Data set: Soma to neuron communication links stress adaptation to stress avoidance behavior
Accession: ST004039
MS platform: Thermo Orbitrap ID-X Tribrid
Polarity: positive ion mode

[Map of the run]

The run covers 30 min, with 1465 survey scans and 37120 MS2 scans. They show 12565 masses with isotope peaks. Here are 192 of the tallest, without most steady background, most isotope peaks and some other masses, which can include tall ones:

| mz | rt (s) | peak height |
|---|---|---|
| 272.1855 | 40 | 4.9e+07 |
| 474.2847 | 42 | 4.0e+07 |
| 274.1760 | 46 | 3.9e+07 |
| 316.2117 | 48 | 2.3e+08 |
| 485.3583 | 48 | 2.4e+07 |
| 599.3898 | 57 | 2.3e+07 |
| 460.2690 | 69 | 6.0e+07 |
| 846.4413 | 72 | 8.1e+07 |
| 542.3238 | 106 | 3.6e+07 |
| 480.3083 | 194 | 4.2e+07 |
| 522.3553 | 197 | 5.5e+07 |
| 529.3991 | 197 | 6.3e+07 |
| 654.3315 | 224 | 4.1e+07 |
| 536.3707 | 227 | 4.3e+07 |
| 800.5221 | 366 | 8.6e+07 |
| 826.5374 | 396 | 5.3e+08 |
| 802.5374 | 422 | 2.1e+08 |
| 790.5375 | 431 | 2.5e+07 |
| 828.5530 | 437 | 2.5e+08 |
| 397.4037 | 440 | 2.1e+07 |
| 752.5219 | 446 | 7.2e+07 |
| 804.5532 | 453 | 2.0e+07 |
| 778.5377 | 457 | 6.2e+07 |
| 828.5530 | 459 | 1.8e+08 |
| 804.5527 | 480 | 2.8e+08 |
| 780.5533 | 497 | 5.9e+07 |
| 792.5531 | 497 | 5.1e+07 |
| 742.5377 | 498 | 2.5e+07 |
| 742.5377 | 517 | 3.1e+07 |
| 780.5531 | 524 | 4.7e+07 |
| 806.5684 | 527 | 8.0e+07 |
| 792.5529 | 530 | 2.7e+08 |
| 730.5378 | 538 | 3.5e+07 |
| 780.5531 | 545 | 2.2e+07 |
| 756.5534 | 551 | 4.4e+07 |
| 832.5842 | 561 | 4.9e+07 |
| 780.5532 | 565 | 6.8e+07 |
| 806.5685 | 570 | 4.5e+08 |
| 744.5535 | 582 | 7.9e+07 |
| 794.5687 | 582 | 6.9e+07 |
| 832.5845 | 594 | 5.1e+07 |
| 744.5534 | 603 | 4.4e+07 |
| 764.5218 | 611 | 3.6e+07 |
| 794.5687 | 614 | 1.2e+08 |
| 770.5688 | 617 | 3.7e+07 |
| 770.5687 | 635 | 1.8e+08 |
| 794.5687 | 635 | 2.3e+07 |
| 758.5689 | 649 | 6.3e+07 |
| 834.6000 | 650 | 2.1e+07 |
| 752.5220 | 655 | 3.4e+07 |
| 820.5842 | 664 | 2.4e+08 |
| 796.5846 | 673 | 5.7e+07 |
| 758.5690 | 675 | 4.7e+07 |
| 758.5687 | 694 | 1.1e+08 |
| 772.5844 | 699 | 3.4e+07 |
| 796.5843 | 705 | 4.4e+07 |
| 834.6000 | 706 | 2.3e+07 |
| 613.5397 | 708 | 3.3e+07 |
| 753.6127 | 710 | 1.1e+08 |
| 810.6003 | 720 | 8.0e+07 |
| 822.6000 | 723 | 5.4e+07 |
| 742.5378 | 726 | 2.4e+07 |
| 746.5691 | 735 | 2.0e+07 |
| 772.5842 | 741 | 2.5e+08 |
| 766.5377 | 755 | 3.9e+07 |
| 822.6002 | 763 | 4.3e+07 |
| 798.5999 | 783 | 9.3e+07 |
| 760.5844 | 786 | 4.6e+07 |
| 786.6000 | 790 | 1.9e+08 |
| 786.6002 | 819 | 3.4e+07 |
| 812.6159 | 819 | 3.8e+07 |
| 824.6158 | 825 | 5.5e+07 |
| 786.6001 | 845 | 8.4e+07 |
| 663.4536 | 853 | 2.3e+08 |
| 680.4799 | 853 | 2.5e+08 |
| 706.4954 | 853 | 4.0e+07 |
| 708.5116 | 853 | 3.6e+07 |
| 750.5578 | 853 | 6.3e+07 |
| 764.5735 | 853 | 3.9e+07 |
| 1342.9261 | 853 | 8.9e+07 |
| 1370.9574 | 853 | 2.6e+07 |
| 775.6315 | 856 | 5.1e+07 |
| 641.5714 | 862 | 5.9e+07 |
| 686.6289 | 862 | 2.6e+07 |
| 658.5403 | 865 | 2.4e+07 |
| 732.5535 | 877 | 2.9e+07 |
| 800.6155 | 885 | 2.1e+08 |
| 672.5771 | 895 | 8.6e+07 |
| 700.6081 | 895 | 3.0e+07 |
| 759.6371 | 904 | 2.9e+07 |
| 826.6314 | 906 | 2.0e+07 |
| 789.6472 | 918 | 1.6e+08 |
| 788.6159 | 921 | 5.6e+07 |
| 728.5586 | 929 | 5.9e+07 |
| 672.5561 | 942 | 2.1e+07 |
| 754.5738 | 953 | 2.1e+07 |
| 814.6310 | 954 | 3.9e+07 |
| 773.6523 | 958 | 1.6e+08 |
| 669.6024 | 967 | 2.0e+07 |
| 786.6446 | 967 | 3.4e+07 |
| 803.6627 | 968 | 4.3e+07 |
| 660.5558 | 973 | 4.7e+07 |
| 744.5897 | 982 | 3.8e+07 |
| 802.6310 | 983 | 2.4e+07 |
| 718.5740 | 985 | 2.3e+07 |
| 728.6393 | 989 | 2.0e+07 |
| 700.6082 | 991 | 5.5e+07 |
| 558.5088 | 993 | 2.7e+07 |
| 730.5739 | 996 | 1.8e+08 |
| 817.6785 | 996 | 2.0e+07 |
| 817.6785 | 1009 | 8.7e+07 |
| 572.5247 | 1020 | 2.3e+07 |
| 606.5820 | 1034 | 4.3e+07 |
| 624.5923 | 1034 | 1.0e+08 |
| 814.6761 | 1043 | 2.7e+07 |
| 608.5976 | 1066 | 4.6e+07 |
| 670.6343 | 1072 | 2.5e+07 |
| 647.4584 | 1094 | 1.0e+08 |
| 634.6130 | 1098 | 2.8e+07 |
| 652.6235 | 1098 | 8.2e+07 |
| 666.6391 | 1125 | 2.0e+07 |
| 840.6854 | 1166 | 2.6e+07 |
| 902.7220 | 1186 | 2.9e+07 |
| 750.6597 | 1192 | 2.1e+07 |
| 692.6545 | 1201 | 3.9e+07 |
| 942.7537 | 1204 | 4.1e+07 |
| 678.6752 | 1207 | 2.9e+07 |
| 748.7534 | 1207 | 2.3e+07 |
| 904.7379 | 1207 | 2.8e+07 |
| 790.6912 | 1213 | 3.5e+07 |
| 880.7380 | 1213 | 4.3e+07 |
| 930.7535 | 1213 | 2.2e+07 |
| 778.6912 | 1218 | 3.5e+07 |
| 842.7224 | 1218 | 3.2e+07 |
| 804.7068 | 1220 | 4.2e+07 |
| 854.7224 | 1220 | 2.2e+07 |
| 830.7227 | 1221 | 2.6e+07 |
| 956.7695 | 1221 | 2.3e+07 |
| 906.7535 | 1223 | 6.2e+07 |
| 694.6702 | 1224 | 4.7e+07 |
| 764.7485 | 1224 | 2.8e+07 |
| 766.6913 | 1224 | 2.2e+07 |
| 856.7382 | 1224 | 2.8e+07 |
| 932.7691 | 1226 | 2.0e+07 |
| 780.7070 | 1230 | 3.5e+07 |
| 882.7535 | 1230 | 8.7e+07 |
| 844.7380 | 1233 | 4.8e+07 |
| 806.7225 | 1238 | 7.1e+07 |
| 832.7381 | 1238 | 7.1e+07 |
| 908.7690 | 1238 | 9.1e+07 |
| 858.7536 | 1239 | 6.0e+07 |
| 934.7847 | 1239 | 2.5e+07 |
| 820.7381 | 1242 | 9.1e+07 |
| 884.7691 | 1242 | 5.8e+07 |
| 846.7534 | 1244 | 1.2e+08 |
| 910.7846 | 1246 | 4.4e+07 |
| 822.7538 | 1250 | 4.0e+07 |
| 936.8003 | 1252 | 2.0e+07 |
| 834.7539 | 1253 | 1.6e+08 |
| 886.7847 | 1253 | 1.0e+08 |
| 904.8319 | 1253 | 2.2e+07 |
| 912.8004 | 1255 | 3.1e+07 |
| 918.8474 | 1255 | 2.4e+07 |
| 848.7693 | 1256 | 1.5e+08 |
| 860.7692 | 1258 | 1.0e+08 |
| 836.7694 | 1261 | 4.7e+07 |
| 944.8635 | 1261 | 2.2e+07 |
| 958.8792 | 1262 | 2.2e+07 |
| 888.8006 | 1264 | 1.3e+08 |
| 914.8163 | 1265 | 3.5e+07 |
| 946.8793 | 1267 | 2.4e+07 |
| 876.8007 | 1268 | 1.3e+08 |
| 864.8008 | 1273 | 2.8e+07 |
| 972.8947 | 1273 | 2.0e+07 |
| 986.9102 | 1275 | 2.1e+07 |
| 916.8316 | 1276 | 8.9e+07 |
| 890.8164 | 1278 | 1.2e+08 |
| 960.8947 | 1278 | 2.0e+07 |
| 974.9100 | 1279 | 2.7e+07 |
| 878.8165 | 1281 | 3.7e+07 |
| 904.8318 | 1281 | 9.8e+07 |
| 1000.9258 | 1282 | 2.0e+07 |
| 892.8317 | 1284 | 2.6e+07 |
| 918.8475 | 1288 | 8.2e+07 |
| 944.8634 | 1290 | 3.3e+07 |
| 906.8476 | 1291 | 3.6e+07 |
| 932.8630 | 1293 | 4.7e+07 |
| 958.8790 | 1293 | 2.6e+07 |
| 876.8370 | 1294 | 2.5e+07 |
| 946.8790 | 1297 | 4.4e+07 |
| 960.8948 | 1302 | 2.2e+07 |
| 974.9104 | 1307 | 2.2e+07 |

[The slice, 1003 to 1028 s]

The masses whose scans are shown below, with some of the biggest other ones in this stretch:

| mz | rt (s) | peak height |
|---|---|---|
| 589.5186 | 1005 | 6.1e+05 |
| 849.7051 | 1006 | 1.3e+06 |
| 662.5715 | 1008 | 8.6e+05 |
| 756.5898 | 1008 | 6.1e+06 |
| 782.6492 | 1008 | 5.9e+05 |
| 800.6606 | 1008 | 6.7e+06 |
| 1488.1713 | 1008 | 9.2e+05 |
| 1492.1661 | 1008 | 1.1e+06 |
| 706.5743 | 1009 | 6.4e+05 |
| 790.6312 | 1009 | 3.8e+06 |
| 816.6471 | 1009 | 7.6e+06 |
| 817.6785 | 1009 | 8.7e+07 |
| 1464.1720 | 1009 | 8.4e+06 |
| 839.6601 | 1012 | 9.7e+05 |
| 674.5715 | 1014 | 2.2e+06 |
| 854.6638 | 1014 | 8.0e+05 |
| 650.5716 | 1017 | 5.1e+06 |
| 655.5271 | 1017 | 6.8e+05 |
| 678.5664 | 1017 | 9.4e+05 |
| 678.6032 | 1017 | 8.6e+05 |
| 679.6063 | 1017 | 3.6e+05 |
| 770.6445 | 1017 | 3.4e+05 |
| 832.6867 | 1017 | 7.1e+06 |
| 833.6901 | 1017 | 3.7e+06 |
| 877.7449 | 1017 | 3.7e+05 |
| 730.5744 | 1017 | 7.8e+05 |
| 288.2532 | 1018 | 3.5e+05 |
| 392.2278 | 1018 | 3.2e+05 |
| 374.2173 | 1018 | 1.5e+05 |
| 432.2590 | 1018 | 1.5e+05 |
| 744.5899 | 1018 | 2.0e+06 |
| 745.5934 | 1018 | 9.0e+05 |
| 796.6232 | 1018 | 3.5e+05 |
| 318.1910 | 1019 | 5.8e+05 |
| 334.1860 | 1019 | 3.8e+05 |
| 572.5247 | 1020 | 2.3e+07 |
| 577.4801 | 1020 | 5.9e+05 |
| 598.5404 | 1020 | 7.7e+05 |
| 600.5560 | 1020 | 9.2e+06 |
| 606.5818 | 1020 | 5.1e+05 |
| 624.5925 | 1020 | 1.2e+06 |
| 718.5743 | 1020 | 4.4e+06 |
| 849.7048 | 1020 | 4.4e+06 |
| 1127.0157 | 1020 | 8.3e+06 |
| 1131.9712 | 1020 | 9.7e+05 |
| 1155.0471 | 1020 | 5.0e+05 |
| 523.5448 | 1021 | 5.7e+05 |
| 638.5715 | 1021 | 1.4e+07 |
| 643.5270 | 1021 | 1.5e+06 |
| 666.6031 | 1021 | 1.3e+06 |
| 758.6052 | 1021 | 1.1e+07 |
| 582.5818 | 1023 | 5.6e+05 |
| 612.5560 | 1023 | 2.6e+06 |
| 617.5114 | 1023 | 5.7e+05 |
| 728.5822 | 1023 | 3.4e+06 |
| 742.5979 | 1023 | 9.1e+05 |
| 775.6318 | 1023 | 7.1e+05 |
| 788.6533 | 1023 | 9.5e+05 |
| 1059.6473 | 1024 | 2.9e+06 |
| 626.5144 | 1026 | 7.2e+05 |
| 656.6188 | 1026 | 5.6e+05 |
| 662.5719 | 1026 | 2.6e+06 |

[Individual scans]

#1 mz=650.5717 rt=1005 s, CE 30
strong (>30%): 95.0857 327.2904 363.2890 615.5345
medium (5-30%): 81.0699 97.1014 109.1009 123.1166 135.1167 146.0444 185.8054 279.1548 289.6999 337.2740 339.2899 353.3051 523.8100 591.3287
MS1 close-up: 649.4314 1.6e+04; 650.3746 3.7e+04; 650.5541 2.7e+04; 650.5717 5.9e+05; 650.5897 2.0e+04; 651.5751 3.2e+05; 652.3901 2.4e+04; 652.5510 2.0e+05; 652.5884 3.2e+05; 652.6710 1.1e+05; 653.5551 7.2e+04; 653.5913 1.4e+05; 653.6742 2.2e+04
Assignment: The ion is C40H76NO5+.
Assigned peaks: 81.0699 = C6H9+ | 95.0857 = C7H11+ | 97.1014 = C7H13+ | 109.1009 = C8H13+ | 123.1166 = C9H15+ | 135.1167 = C10H15+ | 327.2904 = C23H37N+• | 353.3051 = C22H41O3+ | 363.2890 = C23H39O3+ | 615.5345 = C40H71O4+

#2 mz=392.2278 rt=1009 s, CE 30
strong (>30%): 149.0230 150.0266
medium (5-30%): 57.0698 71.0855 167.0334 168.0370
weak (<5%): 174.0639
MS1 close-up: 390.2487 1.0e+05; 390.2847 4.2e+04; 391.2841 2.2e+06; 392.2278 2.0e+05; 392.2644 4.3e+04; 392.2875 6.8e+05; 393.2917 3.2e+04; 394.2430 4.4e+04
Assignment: Ion formula probably C18H34NO8+. This spectrum alone may not be enough to confirm it. The spectrum may be mixed.
Assigned peaks: 57.0698 = C4H9+ | 71.0855 = C5H11+ | 149.0230 = C8H5O3+ | 167.0334 = C8H7O4+

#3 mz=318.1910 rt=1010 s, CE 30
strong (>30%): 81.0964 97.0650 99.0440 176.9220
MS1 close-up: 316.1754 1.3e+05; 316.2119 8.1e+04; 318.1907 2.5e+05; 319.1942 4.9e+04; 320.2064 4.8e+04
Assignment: Ion formula probably C15H28NO6+.
Assigned peaks: 97.0650 = C6H9O+ | 99.0440 = C5H7O2+

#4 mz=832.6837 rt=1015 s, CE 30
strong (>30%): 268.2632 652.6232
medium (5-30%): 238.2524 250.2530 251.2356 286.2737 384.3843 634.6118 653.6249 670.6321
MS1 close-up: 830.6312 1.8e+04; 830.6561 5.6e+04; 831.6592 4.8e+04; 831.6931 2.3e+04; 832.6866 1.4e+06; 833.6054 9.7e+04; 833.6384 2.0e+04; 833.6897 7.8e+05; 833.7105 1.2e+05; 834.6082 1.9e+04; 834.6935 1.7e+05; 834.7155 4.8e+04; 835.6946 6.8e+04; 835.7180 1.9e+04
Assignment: Likely formula C47H93NO10 ([M+H]+, ion C47H94NO10+).
Assigned peaks: 238.2524 = C16H32N+ | 250.2530 = C17H32N+ | 251.2356 = C17H31O+ | 268.2632 = C17H34NO+ | 286.2737 = C17H36NO2+ | 634.6118 = C41H80NO3+ | 652.6232 = C41H82NO4+ | 670.6321 = C41H84NO5+

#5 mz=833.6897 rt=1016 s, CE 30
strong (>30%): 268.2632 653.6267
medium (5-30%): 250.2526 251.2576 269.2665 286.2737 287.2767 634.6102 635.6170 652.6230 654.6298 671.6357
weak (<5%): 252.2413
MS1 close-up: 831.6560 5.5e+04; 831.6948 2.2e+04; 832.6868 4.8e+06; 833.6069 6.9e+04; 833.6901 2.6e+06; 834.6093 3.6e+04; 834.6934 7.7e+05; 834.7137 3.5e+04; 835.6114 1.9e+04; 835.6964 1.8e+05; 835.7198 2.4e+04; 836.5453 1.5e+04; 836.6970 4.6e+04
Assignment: The ion is C47H94NO10+. What was isolated is the M+1 isotope of that ion.

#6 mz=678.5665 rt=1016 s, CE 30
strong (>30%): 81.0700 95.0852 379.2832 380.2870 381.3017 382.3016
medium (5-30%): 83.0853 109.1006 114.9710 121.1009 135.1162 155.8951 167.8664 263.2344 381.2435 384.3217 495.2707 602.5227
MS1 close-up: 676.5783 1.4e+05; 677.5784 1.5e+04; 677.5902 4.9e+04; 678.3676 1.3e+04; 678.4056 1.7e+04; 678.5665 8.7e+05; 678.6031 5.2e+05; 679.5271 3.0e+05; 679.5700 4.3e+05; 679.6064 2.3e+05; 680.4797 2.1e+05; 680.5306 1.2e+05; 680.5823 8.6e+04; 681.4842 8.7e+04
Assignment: Ion formula probably C41H76NO6+.

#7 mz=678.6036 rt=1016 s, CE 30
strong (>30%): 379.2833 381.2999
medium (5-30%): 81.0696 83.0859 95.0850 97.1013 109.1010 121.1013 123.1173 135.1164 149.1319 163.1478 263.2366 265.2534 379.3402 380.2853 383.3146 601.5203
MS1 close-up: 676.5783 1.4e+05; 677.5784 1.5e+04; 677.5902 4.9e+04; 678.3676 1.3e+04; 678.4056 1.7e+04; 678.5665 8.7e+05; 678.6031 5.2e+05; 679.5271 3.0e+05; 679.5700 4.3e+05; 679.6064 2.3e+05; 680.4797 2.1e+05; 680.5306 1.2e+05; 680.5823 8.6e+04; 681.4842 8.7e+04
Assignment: Ion formula probably C42H80NO5+. The spectrum may be mixed.
Assigned peaks: 81.0696 = C6H9+ | 83.0859 = C6H11+ | 95.0850 = C7H11+ | 97.1013 = C7H13+ | 109.1010 = C8H13+ | 121.1013 = C9H13+ | 123.1173 = C9H15+ | 135.1164 = C10H15+ | 149.1319 = C11H17+ | 163.1478 = C12H19+ | 263.2366 = C18H31O+ | 379.2833 = C23H39O4+ | 381.2999 = C23H41O4+ | 383.3146 = C23H43O4+

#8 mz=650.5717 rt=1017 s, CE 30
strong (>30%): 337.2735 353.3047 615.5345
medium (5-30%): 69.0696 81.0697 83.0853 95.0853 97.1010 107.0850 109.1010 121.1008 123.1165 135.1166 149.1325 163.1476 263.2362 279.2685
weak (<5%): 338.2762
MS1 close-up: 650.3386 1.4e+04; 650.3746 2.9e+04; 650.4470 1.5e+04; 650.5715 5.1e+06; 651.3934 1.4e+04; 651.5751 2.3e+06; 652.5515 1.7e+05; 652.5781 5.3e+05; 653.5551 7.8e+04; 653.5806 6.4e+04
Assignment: [M+NH4]+ of DG 18:2_19:1, C40H72O5 (rule-based lipid annotation). Double-bond positions are not determined.
Assigned peaks: 69.0696 = C5H9+ | 81.0697 = C6H9+ | 83.0853 = C6H11+ | 95.0853 = C7H11+ | 97.1010 = C7H13+ | 107.0850 = C8H11+ | 109.1010 = C8H13+ | 121.1008 = C9H13+ | 123.1165 = C9H15+ | 135.1166 = C10H15+ | 149.1325 = C11H17+ | 163.1476 = C12H19+ | 263.2362 = C18H31O+ | 279.2685 = C19H35O+ | 337.2735 = C21H37O3+ | 353.3047 = C22H41O3+ | 615.5345 = C40H71O4+

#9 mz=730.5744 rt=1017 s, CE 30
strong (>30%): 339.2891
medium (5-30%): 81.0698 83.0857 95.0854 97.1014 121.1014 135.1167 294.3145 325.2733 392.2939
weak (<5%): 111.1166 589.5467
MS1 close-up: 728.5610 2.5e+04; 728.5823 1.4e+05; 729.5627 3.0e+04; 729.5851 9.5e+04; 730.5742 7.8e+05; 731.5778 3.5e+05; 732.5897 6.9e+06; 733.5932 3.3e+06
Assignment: The ion is C41H81NO7P+.
Assigned peaks: 81.0698 = C6H9+ | 83.0857 = C6H11+ | 95.0854 = C7H11+ | 97.1014 = C7H13+ | 111.1166 = C8H15+ | 121.1014 = C9H13+ | 135.1167 = C10H15+ | 294.3145 = C20H40N+ | 325.2733 = C20H37O3+ | 339.2891 = C21H39O3+ | 392.2939 = C27H38NO+

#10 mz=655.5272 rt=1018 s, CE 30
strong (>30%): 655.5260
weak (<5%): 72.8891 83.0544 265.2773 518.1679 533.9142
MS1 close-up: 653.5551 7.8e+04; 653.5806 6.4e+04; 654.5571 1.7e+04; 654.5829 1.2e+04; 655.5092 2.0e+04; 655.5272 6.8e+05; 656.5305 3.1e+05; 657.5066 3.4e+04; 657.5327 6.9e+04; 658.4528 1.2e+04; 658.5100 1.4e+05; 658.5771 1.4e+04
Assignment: Comes out with scan 8, and the two masses fit one molecule, C40H72O5, as [M+NH4]+ there and [M+Na]+ here. The ion is then C40H72NaO5+.

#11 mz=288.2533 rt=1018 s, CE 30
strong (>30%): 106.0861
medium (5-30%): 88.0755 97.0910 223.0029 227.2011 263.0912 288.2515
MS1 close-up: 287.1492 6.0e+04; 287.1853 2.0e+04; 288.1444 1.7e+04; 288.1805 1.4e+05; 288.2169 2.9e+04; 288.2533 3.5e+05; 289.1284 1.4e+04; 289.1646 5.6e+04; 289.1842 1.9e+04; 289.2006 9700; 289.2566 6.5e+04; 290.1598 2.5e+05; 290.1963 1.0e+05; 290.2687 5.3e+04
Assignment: [M+H]+ of C16H33NO3: Lauryl diethanolamide, CCCCCCCCCCCC(=O)N(CCO)CCO, or an isomer much like it.
Assigned peaks: 88.0755 = C4H10NO+ | 106.0861 = C4H12NO2+ | 288.2515 = precursor
Candidates for C16H33NO3 [M+H]+, with the chance of each: Lauryl diethanolamide, CCCCCCCCCCCC(=O)N(CCO)CCO: 0.16 | not listed: 0.84

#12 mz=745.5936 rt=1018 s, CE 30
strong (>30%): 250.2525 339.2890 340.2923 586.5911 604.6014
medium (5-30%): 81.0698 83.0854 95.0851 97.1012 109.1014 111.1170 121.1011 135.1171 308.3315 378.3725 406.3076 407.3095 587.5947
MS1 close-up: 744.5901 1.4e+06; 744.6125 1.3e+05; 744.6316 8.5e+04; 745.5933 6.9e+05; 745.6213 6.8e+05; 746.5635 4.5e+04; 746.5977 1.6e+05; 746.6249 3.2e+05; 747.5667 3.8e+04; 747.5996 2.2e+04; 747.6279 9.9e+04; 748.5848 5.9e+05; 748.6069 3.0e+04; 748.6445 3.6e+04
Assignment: Ion formula probably C42H83NO7P+. What was isolated is the M+1 isotope of that ion.

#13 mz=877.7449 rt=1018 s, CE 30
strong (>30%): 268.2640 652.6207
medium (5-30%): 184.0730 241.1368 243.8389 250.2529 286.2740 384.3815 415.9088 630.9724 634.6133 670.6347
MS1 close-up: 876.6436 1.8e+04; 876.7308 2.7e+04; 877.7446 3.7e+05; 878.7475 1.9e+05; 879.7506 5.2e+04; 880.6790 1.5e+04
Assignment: Probably HexCer 43:0;O4, C49H97NO10, as [M+NH4]+.
Assigned peaks: 250.2529 = C17H32N+ | 286.2740 = C17H36NO2+ | 652.6207 = C41H82NO4+ | 670.6347 = C41H84NO5+

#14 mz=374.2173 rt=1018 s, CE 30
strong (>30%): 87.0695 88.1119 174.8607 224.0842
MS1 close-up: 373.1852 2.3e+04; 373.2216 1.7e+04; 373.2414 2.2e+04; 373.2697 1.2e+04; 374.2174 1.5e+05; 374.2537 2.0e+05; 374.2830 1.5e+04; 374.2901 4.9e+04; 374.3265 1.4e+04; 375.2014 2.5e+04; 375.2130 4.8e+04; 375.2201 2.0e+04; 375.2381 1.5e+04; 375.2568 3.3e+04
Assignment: Ion formula probably C18H32NO7+. This scan alone may not settle the call. Some main peaks are unassigned, so the spectrum may be mixed. The spectrum may be mixed.

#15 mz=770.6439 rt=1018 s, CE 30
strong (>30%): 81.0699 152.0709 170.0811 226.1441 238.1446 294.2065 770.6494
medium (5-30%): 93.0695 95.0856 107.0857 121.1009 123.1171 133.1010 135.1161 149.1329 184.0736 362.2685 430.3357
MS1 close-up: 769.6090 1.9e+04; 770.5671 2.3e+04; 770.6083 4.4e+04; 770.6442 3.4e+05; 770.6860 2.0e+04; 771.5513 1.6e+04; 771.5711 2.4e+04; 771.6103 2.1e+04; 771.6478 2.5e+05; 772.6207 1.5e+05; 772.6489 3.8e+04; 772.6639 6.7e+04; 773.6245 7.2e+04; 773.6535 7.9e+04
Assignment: Fragments with one fitting formula: 170.0811 C8H12NO3+, 135.1161 C10H15+, 133.1010 C10H13+, 121.1009 C9H13+, 107.0857 C8H11+, 95.0856 C7H11+, 93.0695 C7H9+, 81.0699 C6H9+. Formula: undetermined. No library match.

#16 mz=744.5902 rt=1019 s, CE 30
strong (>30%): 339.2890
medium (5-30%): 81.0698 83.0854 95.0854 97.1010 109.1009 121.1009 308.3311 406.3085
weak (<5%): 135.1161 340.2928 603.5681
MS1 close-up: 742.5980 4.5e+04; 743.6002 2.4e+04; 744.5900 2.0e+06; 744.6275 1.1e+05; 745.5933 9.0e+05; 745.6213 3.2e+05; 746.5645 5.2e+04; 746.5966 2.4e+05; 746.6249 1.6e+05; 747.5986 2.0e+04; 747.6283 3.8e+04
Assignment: Likely formula C42H82NO7P ([M+H]+, ion C42H83NO7P+).
Assigned peaks: 81.0698 = C6H9+ | 83.0854 = C6H11+ | 95.0854 = C7H11+ | 97.1010 = C7H13+ | 109.1009 = C8H13+ | 121.1009 = C9H13+ | 135.1161 = C10H15+ | 308.3311 = C21H42N+ | 339.2890 = C21H39O3+ | 406.3085 = C28H40NO+ | 603.5681 = C40H75O3+

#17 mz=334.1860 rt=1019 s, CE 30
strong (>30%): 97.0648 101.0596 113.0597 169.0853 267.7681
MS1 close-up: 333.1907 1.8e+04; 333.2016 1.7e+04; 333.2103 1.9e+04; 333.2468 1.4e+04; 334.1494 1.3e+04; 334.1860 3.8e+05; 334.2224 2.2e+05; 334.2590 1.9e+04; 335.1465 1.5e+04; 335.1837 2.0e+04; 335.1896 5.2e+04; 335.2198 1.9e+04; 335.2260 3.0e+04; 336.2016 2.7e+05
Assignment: Ion formula probably C15H28NO7+.
Assigned peaks: 97.0648 = C6H9O+ | 101.0596 = C5H9O2+ | 113.0597 = C6H9O2+ | 169.0853 = C9H13O3+

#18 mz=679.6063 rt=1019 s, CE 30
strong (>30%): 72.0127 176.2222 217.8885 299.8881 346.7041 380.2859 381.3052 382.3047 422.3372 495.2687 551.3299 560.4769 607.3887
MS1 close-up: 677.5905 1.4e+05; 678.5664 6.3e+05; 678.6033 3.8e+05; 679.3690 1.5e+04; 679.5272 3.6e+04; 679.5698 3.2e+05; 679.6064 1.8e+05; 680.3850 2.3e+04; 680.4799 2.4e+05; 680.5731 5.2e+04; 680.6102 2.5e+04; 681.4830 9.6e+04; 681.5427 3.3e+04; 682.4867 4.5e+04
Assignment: Ion formula probably C42H80NO5+. What was isolated is the M+1 isotope of that ion. The spectrum may be mixed.

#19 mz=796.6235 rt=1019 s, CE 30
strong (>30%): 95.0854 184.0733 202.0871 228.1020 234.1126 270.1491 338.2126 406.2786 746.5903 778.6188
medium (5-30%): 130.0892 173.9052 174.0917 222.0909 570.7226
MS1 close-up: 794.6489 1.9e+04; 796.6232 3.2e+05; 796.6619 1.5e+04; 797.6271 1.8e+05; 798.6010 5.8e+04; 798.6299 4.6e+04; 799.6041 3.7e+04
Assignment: ether phosphatidylcholine; PC O-38:4; C46H86NO7P; [M+H]+. Only the total of carbons and double bonds is known.
Assigned peaks: 95.0854 = C7H11+ | 174.0917 = C11H12NO+ | 184.0733 = C5H15NO4P+ | 222.0909 = C15H12NO+ | 228.1020 = C14H14NO2+ | 234.1126 = C13H16NO3+ | 270.1491 = C17H20NO2+

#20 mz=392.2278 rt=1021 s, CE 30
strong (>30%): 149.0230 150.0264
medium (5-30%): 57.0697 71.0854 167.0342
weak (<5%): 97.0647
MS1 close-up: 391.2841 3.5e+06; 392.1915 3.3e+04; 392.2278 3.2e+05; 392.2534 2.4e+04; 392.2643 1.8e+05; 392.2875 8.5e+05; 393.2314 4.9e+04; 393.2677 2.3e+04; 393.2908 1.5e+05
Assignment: Ion formula probably C18H34NO8+. Another ion of the same compound would help confirm this. The spectrum may be mixed.
Assigned peaks: 57.0697 = C4H9+ | 71.0854 = C5H11+ | 97.0647 = C6H9O+ | 149.0230 = C8H5O3+ | 167.0342 = C8H7O4+

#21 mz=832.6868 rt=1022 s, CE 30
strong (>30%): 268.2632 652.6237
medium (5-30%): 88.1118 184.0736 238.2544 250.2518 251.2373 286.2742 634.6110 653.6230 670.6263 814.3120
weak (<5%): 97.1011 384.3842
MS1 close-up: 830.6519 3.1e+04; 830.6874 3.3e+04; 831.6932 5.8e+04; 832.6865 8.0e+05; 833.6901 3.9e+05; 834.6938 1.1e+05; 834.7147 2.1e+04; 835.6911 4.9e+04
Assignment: Likely formula C47H93NO10 ([M+H]+, ion C47H94NO10+). Likely class: Sphingolipids.
Assigned peaks: 88.1118 = C5H14N+ | 97.1011 = C7H13+ | 250.2518 = C17H32N+ | 251.2373 = C17H31O+ | 268.2632 = C17H34NO+ | 286.2742 = C17H36NO2+ | 634.6110 = C41H80NO3+ | 652.6237 = C41H82NO4+ | 653.6230 = C45H81O2+

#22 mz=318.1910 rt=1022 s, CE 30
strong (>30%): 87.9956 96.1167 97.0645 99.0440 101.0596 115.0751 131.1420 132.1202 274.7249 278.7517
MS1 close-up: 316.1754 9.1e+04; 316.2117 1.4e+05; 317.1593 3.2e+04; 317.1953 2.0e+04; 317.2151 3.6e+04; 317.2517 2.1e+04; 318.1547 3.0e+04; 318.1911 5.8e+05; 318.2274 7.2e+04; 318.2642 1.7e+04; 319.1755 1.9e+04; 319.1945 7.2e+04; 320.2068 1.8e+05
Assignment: The ion is C15H28NO6+. This scan alone may not settle the call.
Assigned peaks: 97.0645 = C6H9O+ | 99.0440 = C5H7O2+ | 101.0596 = C5H9O2+ | 115.0751 = C6H11O2+ | 131.1420 = C8H19O+

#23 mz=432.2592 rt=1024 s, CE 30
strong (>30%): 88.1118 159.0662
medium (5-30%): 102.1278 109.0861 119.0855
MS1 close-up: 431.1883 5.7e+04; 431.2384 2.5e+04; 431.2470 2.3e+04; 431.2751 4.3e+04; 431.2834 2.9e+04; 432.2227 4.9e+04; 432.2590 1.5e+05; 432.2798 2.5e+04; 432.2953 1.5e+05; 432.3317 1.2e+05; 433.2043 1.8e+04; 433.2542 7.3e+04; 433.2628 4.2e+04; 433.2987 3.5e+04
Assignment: Fragments with one fitting formula: 159.0662 C8H7N4+, 119.0855 C9H11+, 102.1278 C6H16N+, 88.1118 C5H14N+. Formula: undetermined. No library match. The spectrum may be mixed.

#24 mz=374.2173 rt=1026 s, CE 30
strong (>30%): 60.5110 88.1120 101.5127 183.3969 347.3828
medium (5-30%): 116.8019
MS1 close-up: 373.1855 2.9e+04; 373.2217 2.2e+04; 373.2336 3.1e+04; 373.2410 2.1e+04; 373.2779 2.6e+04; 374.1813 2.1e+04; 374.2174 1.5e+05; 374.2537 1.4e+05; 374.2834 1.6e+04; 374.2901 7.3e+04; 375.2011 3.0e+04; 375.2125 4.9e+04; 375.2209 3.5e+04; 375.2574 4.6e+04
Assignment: Ion formula probably C18H32NO7+. This scan alone may not settle the call. Some main peaks are unassigned, so the spectrum may be mixed. The spectrum may be mixed.

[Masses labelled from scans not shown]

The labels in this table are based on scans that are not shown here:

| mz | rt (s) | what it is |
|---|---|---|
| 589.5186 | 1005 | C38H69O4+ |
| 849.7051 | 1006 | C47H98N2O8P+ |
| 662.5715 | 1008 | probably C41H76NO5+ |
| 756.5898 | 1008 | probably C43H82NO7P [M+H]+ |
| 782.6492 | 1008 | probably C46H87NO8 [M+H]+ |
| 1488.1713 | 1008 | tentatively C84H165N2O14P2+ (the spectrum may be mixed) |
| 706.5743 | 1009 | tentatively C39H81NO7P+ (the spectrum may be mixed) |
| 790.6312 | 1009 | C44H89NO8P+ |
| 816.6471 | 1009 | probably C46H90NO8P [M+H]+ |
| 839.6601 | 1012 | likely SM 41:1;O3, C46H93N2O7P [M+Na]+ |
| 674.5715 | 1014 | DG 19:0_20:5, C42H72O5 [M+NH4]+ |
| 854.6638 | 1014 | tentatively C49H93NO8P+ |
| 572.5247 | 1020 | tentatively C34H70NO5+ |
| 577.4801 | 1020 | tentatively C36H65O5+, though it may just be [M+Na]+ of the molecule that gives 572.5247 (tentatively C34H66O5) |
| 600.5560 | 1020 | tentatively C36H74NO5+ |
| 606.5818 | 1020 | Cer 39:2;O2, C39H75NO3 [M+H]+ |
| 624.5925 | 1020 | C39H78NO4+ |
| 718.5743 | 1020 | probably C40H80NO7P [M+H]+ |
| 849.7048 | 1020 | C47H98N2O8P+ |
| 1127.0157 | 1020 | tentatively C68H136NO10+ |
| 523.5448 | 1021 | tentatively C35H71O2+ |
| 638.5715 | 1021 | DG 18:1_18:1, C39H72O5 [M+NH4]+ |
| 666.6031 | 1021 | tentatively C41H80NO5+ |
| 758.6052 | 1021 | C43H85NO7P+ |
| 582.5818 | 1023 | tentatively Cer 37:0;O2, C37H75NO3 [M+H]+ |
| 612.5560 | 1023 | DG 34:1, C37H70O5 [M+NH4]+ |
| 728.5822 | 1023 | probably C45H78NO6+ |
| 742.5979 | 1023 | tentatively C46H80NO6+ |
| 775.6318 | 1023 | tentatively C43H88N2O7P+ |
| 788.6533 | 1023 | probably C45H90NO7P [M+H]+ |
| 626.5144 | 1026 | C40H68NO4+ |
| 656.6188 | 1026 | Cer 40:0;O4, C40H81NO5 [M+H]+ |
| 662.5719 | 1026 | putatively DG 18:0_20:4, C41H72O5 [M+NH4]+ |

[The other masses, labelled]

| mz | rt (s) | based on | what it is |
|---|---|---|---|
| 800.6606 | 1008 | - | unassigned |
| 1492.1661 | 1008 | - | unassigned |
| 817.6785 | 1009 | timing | probably [M+H]+ of the molecule that gives 839.6601 (likely SM 41:1;O3) |
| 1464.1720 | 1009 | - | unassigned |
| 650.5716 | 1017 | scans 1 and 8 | DG 18:2_19:1, C40H72O5 [M+NH4]+ |
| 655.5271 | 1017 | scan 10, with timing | probably [M+Na]+ of the molecule that gives 650.5716 (DG 18:2_19:1) |
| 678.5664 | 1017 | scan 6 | tentatively C41H76NO6+ |
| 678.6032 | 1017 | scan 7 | tentatively C42H80NO5+ (the spectrum may be mixed) |
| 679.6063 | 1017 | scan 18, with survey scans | probably an isotope peak of 678.6032 |
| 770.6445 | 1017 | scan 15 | unassigned |
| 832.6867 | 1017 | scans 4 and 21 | probably C47H93NO10 [M+H]+ |
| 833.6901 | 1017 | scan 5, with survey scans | probably an isotope peak of 832.6867 |
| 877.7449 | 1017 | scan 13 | likely HexCer 43:0;O4, C49H97NO10 [M+NH4]+ |
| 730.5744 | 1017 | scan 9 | C41H81NO7P+ |
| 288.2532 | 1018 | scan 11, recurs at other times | Lauryl diethanolamide or an isomer, C16H33NO3 [M+H]+, usually a lab contaminant (perhaps background, or a peak's tail) |
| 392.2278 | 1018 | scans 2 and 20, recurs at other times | tentatively C18H34NO8+ (the spectrum may be mixed) (perhaps background, or a peak's tail) |
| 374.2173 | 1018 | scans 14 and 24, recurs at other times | tentatively C18H32NO7+ (the spectrum may be mixed) (perhaps background, or a peak's tail) |
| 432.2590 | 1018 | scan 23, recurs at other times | unassigned (perhaps background, or a peak's tail) |
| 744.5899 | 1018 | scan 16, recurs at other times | probably C42H82NO7P [M+H]+ (perhaps background, or a peak's tail) |
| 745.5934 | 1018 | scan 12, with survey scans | probably an isotope peak of 744.5899 |
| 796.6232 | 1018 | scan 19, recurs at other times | PC O-38:4, C46H86NO7P [M+H]+ (perhaps background, or a peak's tail) |
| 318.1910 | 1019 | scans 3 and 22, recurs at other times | tentatively C15H28NO6+ (perhaps background, or a peak's tail) |
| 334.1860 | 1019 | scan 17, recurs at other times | tentatively C15H28NO7+ (perhaps background, or a peak's tail) |
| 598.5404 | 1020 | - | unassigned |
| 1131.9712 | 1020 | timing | probably [2M+Na]+ of the molecule that gives 572.5247 (tentatively C34H66O5) |
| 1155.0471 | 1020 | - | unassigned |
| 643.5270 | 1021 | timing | probably [M+Na]+ of the molecule that gives 638.5715 (DG 18:1_18:1) |
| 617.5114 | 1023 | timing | probably [M+Na]+ of the molecule that gives 612.5560 (DG 34:1) |
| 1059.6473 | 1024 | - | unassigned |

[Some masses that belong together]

- At 1012 s, 2 masses probably come from one molecule, likely SM 41:1;O3 (C46H93N2O7P): 839.6601 [M+Na]+ and 817.6785 [M+H]+.
- At 1017 s, 2 masses probably come from one molecule, DG 18:2_19:1 (C40H72O5): 650.5716 [M+NH4]+ and 655.5271 [M+Na]+.
- At 1020 s, 2 masses probably come from one molecule, C34H66O5: 572.5247 [M+NH4]+ and 1131.9712 [2M+Na]+.
- At 1021 s, 2 masses probably come from one molecule, DG 18:1_18:1 (C39H72O5): 638.5715 [M+NH4]+ and 643.5270 [M+Na]+.
- At 1023 s, 2 masses probably come from one molecule, DG 34:1 (C37H70O5): 612.5560 [M+NH4]+ and 617.5114 [M+Na]+.